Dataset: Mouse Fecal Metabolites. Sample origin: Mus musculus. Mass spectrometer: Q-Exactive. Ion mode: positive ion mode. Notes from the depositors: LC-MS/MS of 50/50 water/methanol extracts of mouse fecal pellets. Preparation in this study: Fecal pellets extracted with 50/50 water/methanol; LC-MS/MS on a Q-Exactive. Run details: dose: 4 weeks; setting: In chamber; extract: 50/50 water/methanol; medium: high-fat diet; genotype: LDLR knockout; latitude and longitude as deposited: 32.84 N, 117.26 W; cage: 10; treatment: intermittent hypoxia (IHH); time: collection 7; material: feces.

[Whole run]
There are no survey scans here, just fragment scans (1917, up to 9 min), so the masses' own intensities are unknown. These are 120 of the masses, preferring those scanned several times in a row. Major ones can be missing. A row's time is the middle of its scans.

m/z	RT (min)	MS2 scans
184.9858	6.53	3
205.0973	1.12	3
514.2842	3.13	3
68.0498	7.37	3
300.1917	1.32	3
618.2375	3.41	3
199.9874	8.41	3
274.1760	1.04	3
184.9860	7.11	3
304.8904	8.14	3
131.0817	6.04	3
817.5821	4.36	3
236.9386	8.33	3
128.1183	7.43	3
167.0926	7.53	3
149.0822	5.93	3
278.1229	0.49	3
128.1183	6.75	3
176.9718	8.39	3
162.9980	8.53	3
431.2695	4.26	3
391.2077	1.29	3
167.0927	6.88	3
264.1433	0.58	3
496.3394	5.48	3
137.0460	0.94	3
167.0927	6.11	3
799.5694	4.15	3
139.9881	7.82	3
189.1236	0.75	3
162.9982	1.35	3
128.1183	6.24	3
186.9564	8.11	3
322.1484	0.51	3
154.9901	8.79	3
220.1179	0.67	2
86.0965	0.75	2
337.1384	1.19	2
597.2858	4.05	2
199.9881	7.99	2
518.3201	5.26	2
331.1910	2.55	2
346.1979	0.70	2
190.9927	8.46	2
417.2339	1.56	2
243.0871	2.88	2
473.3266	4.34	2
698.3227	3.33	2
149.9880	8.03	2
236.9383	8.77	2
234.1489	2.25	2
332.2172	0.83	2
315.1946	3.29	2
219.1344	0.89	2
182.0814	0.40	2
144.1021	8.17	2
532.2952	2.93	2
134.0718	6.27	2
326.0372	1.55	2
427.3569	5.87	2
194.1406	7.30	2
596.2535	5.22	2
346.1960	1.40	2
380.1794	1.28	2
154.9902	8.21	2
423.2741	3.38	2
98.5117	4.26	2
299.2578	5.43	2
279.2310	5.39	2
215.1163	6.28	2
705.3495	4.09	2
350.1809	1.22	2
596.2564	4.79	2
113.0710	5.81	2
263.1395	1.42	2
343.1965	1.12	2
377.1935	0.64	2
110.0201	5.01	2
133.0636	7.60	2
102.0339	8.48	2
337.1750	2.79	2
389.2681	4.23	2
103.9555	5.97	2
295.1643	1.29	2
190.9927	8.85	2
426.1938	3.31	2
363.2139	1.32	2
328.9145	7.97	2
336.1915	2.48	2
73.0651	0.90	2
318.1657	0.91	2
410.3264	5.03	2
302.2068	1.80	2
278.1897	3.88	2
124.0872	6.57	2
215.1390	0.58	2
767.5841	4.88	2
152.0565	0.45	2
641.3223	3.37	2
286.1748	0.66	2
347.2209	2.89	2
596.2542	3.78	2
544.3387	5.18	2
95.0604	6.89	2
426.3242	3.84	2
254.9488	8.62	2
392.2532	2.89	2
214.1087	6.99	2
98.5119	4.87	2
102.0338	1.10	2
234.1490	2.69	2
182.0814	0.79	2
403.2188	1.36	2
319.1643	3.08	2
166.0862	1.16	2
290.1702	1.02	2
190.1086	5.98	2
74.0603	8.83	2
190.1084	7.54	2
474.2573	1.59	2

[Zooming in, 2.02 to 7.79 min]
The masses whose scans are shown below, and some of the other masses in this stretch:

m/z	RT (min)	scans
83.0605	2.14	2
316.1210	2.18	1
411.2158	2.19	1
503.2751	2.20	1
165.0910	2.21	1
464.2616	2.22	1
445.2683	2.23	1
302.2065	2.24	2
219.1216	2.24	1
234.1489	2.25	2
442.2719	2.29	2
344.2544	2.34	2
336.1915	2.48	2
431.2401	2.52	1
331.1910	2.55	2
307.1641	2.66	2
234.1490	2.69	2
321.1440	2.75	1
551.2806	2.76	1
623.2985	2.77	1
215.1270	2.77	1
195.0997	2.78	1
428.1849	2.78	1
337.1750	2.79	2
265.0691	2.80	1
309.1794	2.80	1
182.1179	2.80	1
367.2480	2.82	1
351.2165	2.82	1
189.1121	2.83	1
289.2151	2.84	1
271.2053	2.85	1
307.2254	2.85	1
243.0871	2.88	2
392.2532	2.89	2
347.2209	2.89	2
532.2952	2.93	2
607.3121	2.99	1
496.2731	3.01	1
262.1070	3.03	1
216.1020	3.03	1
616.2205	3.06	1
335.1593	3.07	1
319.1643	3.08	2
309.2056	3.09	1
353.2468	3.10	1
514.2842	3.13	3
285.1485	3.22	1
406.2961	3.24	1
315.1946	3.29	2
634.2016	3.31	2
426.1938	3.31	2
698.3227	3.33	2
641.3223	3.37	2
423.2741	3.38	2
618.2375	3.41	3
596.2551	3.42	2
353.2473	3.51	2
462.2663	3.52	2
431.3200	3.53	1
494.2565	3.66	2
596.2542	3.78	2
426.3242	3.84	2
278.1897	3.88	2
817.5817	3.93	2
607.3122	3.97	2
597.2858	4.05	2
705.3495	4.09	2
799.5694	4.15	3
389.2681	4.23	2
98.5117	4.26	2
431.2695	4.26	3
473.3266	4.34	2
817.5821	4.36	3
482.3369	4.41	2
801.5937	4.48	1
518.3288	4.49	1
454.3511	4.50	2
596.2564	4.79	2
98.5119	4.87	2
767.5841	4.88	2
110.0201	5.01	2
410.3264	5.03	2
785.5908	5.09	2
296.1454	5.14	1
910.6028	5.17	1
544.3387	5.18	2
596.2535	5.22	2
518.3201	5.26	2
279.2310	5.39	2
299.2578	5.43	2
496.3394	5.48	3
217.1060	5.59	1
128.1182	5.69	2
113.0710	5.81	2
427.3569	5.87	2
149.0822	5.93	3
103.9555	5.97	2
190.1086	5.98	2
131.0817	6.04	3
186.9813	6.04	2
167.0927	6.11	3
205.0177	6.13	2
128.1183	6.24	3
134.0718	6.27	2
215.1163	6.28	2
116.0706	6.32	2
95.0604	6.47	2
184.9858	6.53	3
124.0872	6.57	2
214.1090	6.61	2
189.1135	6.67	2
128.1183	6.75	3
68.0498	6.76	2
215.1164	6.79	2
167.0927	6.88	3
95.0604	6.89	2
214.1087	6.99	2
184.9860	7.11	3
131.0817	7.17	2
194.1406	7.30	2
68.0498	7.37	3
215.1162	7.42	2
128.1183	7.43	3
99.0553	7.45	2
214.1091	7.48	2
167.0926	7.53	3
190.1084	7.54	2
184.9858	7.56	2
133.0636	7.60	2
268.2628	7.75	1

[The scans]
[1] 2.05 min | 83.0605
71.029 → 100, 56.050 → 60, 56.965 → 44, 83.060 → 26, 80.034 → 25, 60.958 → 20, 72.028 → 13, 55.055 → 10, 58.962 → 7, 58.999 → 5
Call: Composition C4H7N2+; not identified further. A better scan would help confirm this. Some main peaks are unassigned, so the spectrum may be mixed.

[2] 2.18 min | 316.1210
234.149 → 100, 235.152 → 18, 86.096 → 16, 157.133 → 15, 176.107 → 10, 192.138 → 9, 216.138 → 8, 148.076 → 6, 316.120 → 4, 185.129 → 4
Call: Best ion formula, uncertain: C14H22NO5S+. (p = 0.58).
Assigned peaks: 316.120 precursor; 234.149 C14H20NO2+ loss of H2O3S; 216.138 C14H18NO+; 192.138 C12H18NO+; 176.107 C11H14NO+; 148.076 C9H10NO+; 86.096 C5H12N+

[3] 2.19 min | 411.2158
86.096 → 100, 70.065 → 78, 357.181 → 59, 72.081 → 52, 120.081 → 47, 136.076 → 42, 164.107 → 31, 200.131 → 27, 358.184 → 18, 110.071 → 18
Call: Best ion formula, uncertain: C20H31N2O7+. A better scan would help confirm this. (p = 0.81).
Assigned peaks: 357.181 C20H25N2O4+ loss of 3 H2O; 164.107 C10H14NO+; 136.076 C8H10NO+; 120.081 C8H10N+; 86.096 C5H12N+; 72.081 C4H10N+; 70.065 C4H8N+

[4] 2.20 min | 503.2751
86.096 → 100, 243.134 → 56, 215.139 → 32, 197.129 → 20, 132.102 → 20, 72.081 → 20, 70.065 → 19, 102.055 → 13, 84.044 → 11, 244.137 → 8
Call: Best ion formula, uncertain: C22H39N4O9+. (p = 0.58).
Assigned peaks: 243.134 C11H19N2O4+; 215.139 C10H19N2O3+; 197.129 C10H17N2O2+; 132.102 C6H14NO2+; 102.055 C4H8NO2+; 86.096 C5H12N+; 84.044 C4H6NO+; 72.081 C4H10N+; 70.065 C4H8N+
Structure candidates for C22H38N4O9 [M+H]+, most likely first: CC(C)CC(N)C(=O)NC(CCC(=O)O)C(=O)NC(CCC(=O)O)C(=O)NC(CC(C)C)C(=O)O (0.07); CCC(C)C(NC(=O)C(CCC(=O)O)NC(=O)C(CCC(=O)O)NC(=O)C(N)CC(C)C)C(=O)O (in silico) (0.03); other (0.90)

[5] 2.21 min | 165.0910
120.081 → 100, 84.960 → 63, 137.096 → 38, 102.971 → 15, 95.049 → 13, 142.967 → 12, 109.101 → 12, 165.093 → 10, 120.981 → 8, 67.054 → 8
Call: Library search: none. No formula scored well. Losses from the precursor: CO to 137.096. By mass alone: 120.081 C8H10N+, 109.101 C8H13+, 67.054 C5H7+. Possible markers: 120.081 (phenylalanine immonium).

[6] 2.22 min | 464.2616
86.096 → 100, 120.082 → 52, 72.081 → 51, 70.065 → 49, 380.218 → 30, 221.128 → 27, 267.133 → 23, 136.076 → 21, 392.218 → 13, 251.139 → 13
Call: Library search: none. No formula scored well. By mass alone: 86.096 C5H12N+, 72.081 C4H10N+, 70.065 C4H8N+. Possible markers: 86.096 (leucine or isoleucine immonium), 70.065 (proline immonium).

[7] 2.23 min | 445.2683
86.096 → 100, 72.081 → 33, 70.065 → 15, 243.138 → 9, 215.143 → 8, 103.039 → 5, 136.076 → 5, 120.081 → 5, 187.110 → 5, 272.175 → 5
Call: Ion C20H37N4O7+, likely [M+H]+ of C20H36N4O7; structure open. A better scan would help confirm this. (p = 0.84).
Assigned peaks: 243.138 C16H19O2+; 215.143 C15H19O+; 136.076 C8H10NO+; 120.081 C8H10N+; 103.039 C4H7O3+; 86.096 C5H12N+; 72.081 C4H10N+; 70.065 C4H8N+

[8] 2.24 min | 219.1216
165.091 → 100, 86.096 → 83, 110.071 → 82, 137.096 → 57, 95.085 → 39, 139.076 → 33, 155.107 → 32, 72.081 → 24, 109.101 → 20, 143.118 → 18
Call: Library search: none. No formula scored well. Losses from the precursor: 3 H2O to 165.091, CH2O2 + H2O to 155.107. By mass alone: 109.101 C8H13+, 95.085 C7H11+, 86.096 C5H12N+, 72.081 C4H10N+. Possible markers: 86.096 (leucine or isoleucine immonium).

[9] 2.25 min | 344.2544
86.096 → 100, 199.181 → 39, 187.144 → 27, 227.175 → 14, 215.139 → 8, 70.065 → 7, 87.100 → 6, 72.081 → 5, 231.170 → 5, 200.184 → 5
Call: Ion C17H34N3O4+, likely [M+H]+ of C17H33N3O4; structure open. (p = 1.00).
Assigned peaks: 231.170 C11H23N2O3+; 227.175 C12H23N2O2+; 215.139 C10H19N2O3+; 199.181 C11H23N2O+; 187.144 C9H19N2O2+; 86.096 C5H12N+; 72.081 C4H10N+; 70.065 C4H8N+
Structure candidates for C17H33N3O4 [M+H]+, most likely first: Leu-Leu-Val, CC(C)CC(N)C(=O)NC(CC(C)C)C(=O)NC(C(=O)O)C(C)C (0.05); Ile-Leu-Val, CCC(C)C(N)C(=O)NC(CC(C)C)C(=O)NC(C(=O)O)C(C)C (0.03); Leu-Ile-Val, CCC(C)C(NC(=O)C(N)CC(C)C)C(=O)NC(C(=O)O)C(C)C (0.03); other (0.89)

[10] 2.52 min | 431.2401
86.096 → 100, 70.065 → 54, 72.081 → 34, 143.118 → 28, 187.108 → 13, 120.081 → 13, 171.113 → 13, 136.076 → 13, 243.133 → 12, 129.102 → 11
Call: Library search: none. No formula scored well. By mass alone: 120.081 C8H10N+, 86.096 C5H12N+, 72.081 C4H10N+, 70.065 C4H8N+. Possible markers: 86.096 (leucine or isoleucine immonium), 70.065 (proline immonium).

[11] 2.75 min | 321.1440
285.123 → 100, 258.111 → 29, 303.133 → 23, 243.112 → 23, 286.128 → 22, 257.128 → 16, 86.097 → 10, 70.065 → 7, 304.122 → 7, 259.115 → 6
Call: Ion C16H21N2O5+, likely [M+H]+ of C16H20N2O5; structure open. (p = 0.89).
Assigned peaks: 303.133 C16H19N2O4+ loss of H2O; 285.123 C16H17N2O3+ loss of 2 H2O; 258.111 C15H16NO3+ loss of CH5NO2; 257.128 C15H17N2O2+ loss of CH2O2 + H2O; 243.112 C14H15N2O2+ loss of C2H6O3; 86.097 C5H12N+; 70.065 C4H8N+

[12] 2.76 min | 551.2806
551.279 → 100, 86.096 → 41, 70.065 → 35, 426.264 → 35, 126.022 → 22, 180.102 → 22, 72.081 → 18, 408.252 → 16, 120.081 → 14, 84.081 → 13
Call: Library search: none. Formula candidates: C24H43N2O12+, score 0.22. By mass alone: 120.081 C8H10N+, 86.096 C5H12N+, 84.081 C5H10N+, 72.081 C4H10N+, 70.065 C4H8N+. Possible markers: 120.081 (phenylalanine immonium), 86.096 (leucine or isoleucine immonium), 84.081 (lysine or pipecolate immonium).

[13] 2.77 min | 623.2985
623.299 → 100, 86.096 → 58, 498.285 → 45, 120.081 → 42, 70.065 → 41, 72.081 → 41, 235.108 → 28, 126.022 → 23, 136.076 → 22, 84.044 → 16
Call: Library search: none. No formula scored well. By mass alone: 120.081 C8H10N+, 86.096 C5H12N+, 84.044 C4H6NO+, 72.081 C4H10N+, 70.065 C4H8N+. Possible markers: 120.081 (phenylalanine immonium), 86.096 (leucine or isoleucine immonium), 84.044 (glutamate or glutamine fragment).

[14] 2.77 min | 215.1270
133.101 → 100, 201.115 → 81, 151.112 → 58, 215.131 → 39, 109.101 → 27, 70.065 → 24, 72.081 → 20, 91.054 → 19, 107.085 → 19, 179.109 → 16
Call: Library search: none. No formula scored well. Losses from the precursor: CH2O2 + H2O to 151.112. By mass alone: 109.101 C8H13+, 107.085 C8H11+, 72.081 C4H10N+, 70.065 C4H8N+. Possible markers: 70.065 (proline immonium).

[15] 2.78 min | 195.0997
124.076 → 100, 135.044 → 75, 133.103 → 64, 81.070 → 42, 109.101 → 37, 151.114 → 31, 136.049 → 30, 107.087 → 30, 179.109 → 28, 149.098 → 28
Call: Best ion formula, uncertain: C11H15O3+. A better scan would help confirm this.

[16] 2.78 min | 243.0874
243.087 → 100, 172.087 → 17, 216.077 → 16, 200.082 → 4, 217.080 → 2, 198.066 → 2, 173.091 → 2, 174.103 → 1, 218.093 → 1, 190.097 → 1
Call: lumichrome, C12H10N4O2, [M+H]+, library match (level 2). SMILES Cc1cc2nc3[nH]c(=O)[nH]c(=O)c3nc2cc1C. Class: Organoheterocyclic compounds / Pteridines and derivatives.
Assigned peaks: 243.087 precursor; 216.077 C11H10N3O2+ loss of HCN; 200.082 C11H10N3O+ loss of HNCO; 198.066 C11H8N3O+ loss of CH3NO; 172.087 C10H10N3+ loss of C2HNO2

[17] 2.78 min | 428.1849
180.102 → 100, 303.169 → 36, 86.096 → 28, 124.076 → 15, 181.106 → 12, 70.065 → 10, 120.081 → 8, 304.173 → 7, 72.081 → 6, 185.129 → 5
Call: Best ion formula, uncertain: C22H26N3O6+. A better scan would help confirm this. (p = 0.59).
Assigned peaks: 303.169 C17H23N2O3+; 185.129 C9H17N2O2+; 180.102 C10H14NO2+; 124.076 C7H10NO+; 120.081 C8H10N+; 86.096 C5H12N+; 72.081 C4H10N+; 70.065 C4H8N+

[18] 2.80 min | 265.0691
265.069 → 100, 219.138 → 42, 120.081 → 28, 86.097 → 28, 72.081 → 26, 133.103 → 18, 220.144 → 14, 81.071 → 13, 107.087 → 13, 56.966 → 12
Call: Appears at about the same time as scan 16, and together they fit one molecule, C12H10N4O2, as [M+H]+ there and [M+Na]+ here. That would make the ion C12H10N4NaO2+.

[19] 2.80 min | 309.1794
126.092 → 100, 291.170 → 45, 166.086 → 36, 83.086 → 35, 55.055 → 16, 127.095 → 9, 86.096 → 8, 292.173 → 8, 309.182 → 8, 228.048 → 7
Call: Best ion formula, uncertain: C16H25N2O4+. This spectrum alone may not be enough to confirm it. (p = 0.65).
Assigned peaks: 309.182 precursor; 291.170 C16H23N2O3+ loss of H2O; 166.086 C9H12NO2+; 126.092 C7H12NO+; 86.096 C5H12N+; 83.086 C6H11+; 55.055 C4H7+

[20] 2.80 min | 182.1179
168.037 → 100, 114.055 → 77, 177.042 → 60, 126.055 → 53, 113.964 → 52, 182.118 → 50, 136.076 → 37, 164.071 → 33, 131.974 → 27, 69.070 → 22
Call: Ion C10H16NO2+, likely [M+H]+ of C10H15NO2; structure open. Some main peaks are unassigned, so the spectrum may be mixed.

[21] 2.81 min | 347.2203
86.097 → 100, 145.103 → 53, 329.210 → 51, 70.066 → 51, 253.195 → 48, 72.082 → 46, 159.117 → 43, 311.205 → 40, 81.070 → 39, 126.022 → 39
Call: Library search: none. No formula scored well. Losses from the precursor: H2O to 329.210. By mass alone: 159.117 C12H15+, 86.097 C5H12N+, 81.070 C6H9+, 72.082 C4H10N+, 70.066 C4H8N+. Possible markers: 86.097 (leucine or isoleucine immonium), 70.066 (proline immonium).

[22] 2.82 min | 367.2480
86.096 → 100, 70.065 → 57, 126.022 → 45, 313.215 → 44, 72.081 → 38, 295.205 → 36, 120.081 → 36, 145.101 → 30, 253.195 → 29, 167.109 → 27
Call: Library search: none. Formula candidates: C22H31N4O+, score 0.12. Losses from the precursor: 3 H2O to 313.215. By mass alone: 145.101 C11H13+, 120.081 C8H10N+, 86.096 C5H12N+, 72.081 C4H10N+, 70.065 C4H8N+. Possible markers: 120.081 (phenylalanine immonium), 86.096 (leucine or isoleucine immonium), 70.065 (proline immonium).

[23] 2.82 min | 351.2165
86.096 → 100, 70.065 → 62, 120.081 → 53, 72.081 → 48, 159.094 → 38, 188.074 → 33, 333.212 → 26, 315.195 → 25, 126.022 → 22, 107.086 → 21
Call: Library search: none. No formula scored well. Losses from the precursor: 2 H2O to 315.195. By mass alone: 120.081 C8H10N+, 107.086 C8H11+, 86.096 C5H12N+, 72.081 C4H10N+, 70.065 C4H8N+. Possible markers: 120.081 (phenylalanine immonium), 86.096 (leucine or isoleucine immonium), 70.065 (proline immonium).

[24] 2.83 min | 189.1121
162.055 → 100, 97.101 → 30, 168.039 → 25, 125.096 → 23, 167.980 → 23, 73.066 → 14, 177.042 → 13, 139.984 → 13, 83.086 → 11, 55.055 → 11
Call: Ion C9H17O4+, likely [M+H]+ of C9H16O4; structure open. Some main peaks are unassigned, so the spectrum may be mixed.

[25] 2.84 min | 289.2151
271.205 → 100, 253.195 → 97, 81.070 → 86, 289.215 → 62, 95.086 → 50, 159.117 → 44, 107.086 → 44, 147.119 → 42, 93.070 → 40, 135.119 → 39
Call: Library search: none. No formula scored well. Losses from the precursor: H2O to 271.205, 2 H2O to 253.195. By mass alone: 159.117 C12H15+, 107.086 C8H11+, 95.086 C7H11+, 93.070 C7H9+, 81.070 C6H9+.

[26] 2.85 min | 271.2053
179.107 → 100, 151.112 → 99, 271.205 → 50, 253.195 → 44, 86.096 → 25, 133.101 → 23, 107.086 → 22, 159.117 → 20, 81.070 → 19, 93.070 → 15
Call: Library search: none. No formula scored well. Losses from the precursor: H2O to 253.195. By mass alone: 133.101 C10H13+, 107.086 C8H11+, 81.070 C6H9+.

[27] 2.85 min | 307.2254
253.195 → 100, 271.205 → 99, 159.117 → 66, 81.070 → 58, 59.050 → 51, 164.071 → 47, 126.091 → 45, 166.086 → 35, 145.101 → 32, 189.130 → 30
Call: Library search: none. No formula scored well. Losses from the precursor: 2 H2O to 271.205, 3 H2O to 253.195. By mass alone: 145.101 C11H13+, 81.070 C6H9+, 59.050 C3H7O+.

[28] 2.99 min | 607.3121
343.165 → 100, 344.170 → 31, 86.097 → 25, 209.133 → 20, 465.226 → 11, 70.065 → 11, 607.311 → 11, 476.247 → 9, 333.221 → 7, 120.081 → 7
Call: Ion C33H43N4O7+, likely [M+H]+ of C33H42N4O7; structure open. (p = 0.96). Class: Tetrapyrroles and derivatives.
Assigned peaks: 607.311 precursor; 465.226 C28H33O6+; 343.165 C19H23N2O4+; 333.221 C24H29O+; 209.133 C16H17+; 120.081 C8H10N+; 86.097 C5H12N+; 70.065 C4H8N+
Structure candidates for C33H42N4O7 [M+H]+, most likely first: C=CC1=C(C)C(Cc2[nH]c(Cc3[nH]c(C=C4NC(=O)C(C)C4C(C)O)c(C)c3CCC(=O)O)c(CCC(=O)O)c2C)NC1=O (0.07); C=CC1=C(C)C(CC2NC(=Cc3[nH]c(C=C4NC(=O)C(C)C4CCO)c(C)c3CCC(=O)O)C(CCC(=O)O)=C2C)NC1=O (0.04); other (0.89)

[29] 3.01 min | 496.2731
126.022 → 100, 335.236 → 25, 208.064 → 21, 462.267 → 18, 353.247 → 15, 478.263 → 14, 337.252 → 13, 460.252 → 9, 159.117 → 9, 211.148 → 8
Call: Composition C26H42NO6S+; not identified further. (p = 1.00). Class: Steroids and steroid derivatives.
Assigned peaks: 478.263 C26H40NO5S+ loss of H2O; 460.252 C26H38NO4S+ loss of 2 H2O; 353.247 C24H33O2+; 337.252 C24H33O+; 335.236 C24H31O+; 211.148 C16H19+; 208.064 C7H14NO4S+; 159.117 C12H15+; 126.022 C2H8NO3S+

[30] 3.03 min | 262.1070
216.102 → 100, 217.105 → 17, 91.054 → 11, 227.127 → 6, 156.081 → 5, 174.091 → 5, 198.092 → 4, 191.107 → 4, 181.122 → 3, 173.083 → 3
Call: Ion C14H16NO4+, likely [M+H]+ of C14H15NO4; structure open. (p = 0.97).
Assigned peaks: 216.102 C13H14NO2+ loss of CH2O2; 198.092 C13H12NO+ loss of CH2O2 + H2O; 191.107 C12H15O2+ loss of C2HNO2; 174.091 C11H12NO+ loss of C3H4O3; 156.081 C11H10N+; 91.054 C7H7+

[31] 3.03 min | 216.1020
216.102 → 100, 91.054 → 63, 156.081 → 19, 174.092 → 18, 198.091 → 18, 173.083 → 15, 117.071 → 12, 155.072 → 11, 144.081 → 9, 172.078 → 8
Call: Composition C13H14NO2+; not identified further. (p = 0.99).
Assigned peaks: 216.102 precursor; 198.091 C13H12NO+ loss of H2O; 174.092 C11H12NO+ loss of C2H2O; 156.081 C11H10N+ loss of C2H4O2; 144.081 C10H10N+ loss of C3H4O2; 117.071 C9H9+ loss of C4H5NO2; 91.054 C7H7+

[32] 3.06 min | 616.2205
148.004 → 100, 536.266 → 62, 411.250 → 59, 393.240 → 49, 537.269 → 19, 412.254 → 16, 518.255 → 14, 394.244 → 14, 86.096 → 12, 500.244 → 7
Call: Ion C26H43NNaO10S2+, likely [M+Na]+ of C26H43NO10S2; structure open. (p = 0.99). Class: Steroids and steroid derivatives.
Assigned peaks: 536.266 C26H43NNaO7S+ loss of SO3; 518.255 C26H41NNaO6S+ loss of H2O4S; 86.096 C5H12N+
Structure candidates for C26H43NO10S2 [M+Na]+, most likely first: CC(CCC(=O)NCCS(=O)(=O)O)C1CCC2C3C(=O)CC4CC(OS(=O)(=O)O)CCC4(C)C3CC(O)C12C (in silico) (0.07); CC(CCC(=O)NCCS(=O)(=O)O)C1CCC2C3C(OS(=O)(=O)O)CC4CC(=O)CCC4(C)C3CC(O)C12C (in silico) (0.04); other (0.89)

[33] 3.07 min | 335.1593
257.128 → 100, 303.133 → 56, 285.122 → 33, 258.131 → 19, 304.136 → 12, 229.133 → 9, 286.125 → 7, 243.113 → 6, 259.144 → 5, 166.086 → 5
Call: Ion C17H23N2O5+, likely [M+H]+ of C17H22N2O5; structure open. (p = 0.99).
Assigned peaks: 303.133 C16H19N2O4+ loss of CH4O; 285.122 C16H17N2O3+; 259.144 C15H19N2O2+ loss of C2H4O3; 257.128 C15H17N2O2+ loss of C2H6O3; 243.113 C14H15N2O2+ loss of C3H8O3; 229.133 C14H17N2O+; 166.086 C9H12NO2+

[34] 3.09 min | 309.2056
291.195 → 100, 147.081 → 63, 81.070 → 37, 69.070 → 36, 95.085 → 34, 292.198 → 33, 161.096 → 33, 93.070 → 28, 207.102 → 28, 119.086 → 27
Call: Composition C18H29O4+; not identified further. (p = 1.00).
Assigned peaks: 291.195 C18H27O3+ loss of H2O; 207.102 C12H15O3+; 161.096 C11H13O+; 147.081 C10H11O+; 119.086 C9H11+; 95.085 C7H11+; 93.070 C7H9+; 81.070 C6H9+; 69.070 C5H9+

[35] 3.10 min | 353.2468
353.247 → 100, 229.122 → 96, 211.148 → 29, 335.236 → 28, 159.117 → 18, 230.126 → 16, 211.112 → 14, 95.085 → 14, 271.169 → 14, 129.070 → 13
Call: Best ion formula, uncertain: C24H33O2+. (p = 0.80).
Assigned peaks: 353.247 precursor; 335.236 C24H31O+ loss of H2O; 271.169 C18H23O2+ loss of C6H10; 229.122 C15H17O2+; 211.148 C16H19+; 211.112 C15H15O+; 159.117 C12H15+; 129.070 C10H9+; 95.085 C7H11+

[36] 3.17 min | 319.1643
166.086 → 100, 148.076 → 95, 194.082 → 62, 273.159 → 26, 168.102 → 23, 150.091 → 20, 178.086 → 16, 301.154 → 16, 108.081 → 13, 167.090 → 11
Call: Ion C17H23N2O4+, likely [M+H]+ of C17H22N2O4; structure open. (p = 0.94).
Assigned peaks: 301.154 C17H21N2O3+ loss of H2O; 273.159 C16H21N2O2+ loss of CH2O2; 194.082 C10H12NO3+; 178.086 C10H12NO2+; 168.102 C9H14NO2+; 166.086 C9H12NO2+; 150.091 C9H12NO+; 148.076 C9H10NO+; 108.081 C7H10N+

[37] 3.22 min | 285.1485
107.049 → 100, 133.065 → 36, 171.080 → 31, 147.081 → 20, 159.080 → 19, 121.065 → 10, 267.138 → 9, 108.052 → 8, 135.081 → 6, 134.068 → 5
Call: Composition C18H21O3+; not identified further. (p = 1.00).
Assigned peaks: 267.138 C18H19O2+ loss of H2O; 171.080 C12H11O+; 159.080 C11H11O+; 147.081 C10H11O+; 135.081 C9H11O+; 133.065 C9H9O+; 121.065 C8H9O+; 107.049 C7H7O+

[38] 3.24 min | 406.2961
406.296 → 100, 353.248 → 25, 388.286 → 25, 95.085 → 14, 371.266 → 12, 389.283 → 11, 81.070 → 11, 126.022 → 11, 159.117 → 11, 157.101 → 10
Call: Composition C24H40NO4+; not identified further. (p = 0.97). Class: Steroids and steroid derivatives.
Assigned peaks: 406.296 precursor; 388.286 C24H38NO3+ loss of H2O; 353.248 C24H33O2+ loss of 2 H2O + NH3; 159.117 C12H15+; 157.101 C12H13+; 95.085 C7H11+; 81.070 C6H9+

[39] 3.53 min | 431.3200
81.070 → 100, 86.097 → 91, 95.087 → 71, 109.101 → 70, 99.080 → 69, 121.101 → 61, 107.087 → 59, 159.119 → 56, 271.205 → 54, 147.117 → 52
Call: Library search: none. No formula scored well. By mass alone: 147.117 C11H15+, 121.101 C9H13+, 109.101 C8H13+, 107.087 C8H11+, 95.087 C7H11+, 86.097 C5H12N+, 81.070 C6H9+. Possible markers: 86.097 (leucine or isoleucine immonium).

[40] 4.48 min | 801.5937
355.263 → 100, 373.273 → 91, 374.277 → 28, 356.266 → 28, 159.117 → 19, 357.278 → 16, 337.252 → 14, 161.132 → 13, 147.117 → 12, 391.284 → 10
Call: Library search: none. No formula scored well. By mass alone: 161.132 C12H17+, 147.117 C11H15+.

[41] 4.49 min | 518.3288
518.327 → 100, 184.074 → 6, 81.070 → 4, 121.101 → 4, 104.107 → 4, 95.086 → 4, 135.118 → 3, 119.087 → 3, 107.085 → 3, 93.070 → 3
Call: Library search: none. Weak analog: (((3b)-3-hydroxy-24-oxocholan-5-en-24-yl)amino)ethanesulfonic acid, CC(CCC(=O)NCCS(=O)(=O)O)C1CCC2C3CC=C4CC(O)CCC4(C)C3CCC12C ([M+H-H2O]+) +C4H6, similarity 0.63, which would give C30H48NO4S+. No formula scored well. By mass alone: 121.101 C9H13+, 107.085 C8H11+, 104.107 C5H14NO+, 95.086 C7H11+, 93.070 C7H9+, 81.070 C6H9+. Possible markers: 104.107 (choline).

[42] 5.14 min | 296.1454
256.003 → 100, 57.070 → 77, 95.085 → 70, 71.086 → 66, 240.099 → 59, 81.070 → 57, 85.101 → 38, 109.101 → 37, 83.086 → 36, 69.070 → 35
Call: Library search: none. No formula scored well. By mass alone: 109.101 C8H13+, 95.085 C7H11+, 85.101 C6H13+, 83.086 C6H11+, 81.070 C6H9+, 71.086 C5H11+, 69.070 C5H9+, 57.070 C4H9+.

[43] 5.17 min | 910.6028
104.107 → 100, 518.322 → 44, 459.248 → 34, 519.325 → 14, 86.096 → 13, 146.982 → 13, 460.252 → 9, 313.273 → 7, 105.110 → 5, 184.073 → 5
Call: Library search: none. No formula scored well. By mass alone: 104.107 C5H14NO+, 86.096 C5H12N+. Possible markers: 104.107 (choline).

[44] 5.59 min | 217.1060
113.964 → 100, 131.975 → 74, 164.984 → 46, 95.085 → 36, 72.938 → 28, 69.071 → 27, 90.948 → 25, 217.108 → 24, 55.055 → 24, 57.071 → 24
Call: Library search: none. No formula scored well. By mass alone: 95.085 C7H11+, 69.071 C5H9+, 57.071 C4H9+, 55.055 C4H7+.

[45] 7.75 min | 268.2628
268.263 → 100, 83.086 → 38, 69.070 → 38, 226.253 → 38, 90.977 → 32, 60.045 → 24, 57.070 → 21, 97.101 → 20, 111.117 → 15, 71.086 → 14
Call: Best ion formula, uncertain: C17H34NO+. (p = 0.88).
Assigned peaks: 268.263 precursor; 226.253 C15H32N+ loss of C2H2O; 111.117 C8H15+; 97.101 C7H13+; 83.086 C6H11+; 71.086 C5H11+; 69.070 C5H9+; 60.045 C2H6NO+; 57.070 C4H9+

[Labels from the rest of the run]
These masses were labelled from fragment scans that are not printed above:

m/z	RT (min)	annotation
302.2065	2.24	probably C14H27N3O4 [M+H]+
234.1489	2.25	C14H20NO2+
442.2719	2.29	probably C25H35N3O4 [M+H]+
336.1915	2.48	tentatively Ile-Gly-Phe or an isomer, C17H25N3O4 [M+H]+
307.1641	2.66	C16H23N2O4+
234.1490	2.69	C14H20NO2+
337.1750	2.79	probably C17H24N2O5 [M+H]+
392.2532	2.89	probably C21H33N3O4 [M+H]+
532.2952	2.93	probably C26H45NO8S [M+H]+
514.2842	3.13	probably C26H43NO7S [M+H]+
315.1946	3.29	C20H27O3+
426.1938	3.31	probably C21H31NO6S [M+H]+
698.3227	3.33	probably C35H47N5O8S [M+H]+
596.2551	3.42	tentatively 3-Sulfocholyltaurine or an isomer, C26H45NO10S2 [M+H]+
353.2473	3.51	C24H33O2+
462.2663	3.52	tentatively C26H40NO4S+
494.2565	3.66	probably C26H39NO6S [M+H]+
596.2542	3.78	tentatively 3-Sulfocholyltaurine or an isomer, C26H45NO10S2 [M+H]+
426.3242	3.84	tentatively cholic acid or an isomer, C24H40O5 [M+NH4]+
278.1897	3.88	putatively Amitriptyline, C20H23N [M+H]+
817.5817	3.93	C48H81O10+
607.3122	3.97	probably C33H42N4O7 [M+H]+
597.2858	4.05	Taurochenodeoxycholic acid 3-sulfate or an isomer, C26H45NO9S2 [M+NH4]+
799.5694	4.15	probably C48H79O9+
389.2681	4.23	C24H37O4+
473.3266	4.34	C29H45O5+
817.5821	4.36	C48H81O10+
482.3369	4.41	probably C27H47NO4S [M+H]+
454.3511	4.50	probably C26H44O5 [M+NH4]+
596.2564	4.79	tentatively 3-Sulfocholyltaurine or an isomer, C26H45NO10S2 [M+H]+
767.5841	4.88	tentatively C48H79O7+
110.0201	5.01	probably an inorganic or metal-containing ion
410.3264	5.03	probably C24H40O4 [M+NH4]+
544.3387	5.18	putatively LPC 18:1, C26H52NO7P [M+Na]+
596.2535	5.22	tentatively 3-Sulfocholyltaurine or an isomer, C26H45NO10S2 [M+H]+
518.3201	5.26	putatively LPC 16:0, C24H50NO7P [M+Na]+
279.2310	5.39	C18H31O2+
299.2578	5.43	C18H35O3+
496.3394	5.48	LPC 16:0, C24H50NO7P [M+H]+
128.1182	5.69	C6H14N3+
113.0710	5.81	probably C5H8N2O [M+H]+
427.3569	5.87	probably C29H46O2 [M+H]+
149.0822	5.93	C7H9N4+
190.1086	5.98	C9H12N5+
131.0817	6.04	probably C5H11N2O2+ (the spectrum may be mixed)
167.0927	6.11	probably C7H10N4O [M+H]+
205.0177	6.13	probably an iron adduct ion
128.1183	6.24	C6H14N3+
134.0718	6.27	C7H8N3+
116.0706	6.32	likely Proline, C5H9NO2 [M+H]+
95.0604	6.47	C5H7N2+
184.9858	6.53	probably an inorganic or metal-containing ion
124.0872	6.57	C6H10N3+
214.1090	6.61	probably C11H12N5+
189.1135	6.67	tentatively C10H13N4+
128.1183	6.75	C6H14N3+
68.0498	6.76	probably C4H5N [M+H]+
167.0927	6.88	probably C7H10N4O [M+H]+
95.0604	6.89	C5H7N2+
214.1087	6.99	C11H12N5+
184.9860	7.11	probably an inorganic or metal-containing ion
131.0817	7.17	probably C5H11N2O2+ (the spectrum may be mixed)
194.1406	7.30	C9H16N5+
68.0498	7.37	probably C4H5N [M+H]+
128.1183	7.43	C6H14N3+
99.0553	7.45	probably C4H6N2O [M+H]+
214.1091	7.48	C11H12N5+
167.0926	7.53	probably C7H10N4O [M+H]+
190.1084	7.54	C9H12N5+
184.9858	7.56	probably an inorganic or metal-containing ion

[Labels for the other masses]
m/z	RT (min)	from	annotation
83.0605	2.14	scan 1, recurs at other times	probably C4H7N2+ (the spectrum may be mixed) (perhaps background, or a peak's tail)
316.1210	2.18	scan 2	tentatively C14H22NO5S+
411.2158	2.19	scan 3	tentatively C20H31N2O7+
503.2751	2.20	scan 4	tentatively C22H39N4O9+
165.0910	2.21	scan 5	no label
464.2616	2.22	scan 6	no label
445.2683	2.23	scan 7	probably C20H36N4O7 [M+H]+
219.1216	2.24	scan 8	no label
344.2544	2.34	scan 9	probably C17H33N3O4 [M+H]+
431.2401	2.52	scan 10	no label
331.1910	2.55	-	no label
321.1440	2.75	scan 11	probably C16H20N2O5 [M+H]+
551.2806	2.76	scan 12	no label
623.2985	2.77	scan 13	no label
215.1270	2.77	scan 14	no label
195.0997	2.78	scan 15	tentatively C11H15O3+
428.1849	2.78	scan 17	tentatively C22H26N3O6+
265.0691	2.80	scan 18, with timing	probably [M+Na]+ of the molecule that gives 243.0871 (putatively lumichrome)
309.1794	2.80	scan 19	tentatively C16H25N2O4+
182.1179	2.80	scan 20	probably C10H15NO2 [M+H]+ (the spectrum may be mixed)
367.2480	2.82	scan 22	no label
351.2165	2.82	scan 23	no label
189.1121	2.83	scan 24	probably C9H16O4 [M+H]+ (the spectrum may be mixed)
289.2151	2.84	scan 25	no label
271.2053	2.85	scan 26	no label
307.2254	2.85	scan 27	no label
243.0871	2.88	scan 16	putatively lumichrome, C12H10N4O2 [M+H]+
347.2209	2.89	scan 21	no label
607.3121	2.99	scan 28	probably C33H42N4O7 [M+H]+
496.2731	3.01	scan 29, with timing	probably [M+H-2H2O]+ of the molecule that gives 532.2952 (C26H45NO8S)
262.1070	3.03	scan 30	probably C14H15NO4 [M+H]+
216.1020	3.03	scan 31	C13H14NO2+
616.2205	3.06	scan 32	probably C26H43NO10S2 [M+Na]+
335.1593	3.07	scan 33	probably C17H22N2O5 [M+H]+
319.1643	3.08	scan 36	probably C17H22N2O4 [M+H]+
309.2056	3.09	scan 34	C18H29O4+
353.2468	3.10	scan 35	tentatively C24H33O2+
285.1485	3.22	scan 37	C18H21O3+
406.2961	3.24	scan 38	C24H40NO4+
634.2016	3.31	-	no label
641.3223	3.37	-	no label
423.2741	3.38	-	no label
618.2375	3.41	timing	probably [M+Na]+ of the molecule that gives 596.2551 (tentatively 3-Sulfocholyltaurine or an isomer)
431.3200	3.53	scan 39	no label
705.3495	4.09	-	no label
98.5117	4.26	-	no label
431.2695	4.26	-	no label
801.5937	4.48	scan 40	no label
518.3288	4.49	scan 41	no label
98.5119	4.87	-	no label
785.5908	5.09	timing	probably [2M+H]+ of the molecule that gives 410.3264 (C24H40O4)
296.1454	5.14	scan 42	no label
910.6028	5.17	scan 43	no label
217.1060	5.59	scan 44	no label
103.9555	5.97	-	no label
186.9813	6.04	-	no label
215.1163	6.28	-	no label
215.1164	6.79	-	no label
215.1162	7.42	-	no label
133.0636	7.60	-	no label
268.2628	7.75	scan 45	tentatively C17H34NO+

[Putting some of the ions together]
- At 2.88 min, 2 masses probably come from one molecule, putatively lumichrome (C12H10N4O2): 243.0871 [M+H]+ and 265.0691 [M+Na]+.
- At 2.93 min, 2 masses probably come from one molecule, C26H45NO8S: 532.2952 [M+H]+ and 496.2731 [M+H-2H2O]+.
- At 3.42 min, 2 masses probably come from one molecule, tentatively 3-Sulfocholyltaurine or an isomer (C26H45NO10S2): 596.2551 [M+H]+ and 618.2375 [M+Na]+.
- At 5.03 min, 2 masses probably come from one molecule, C24H40O4: 410.3264 [M+NH4]+ and 785.5908 [2M+H]+.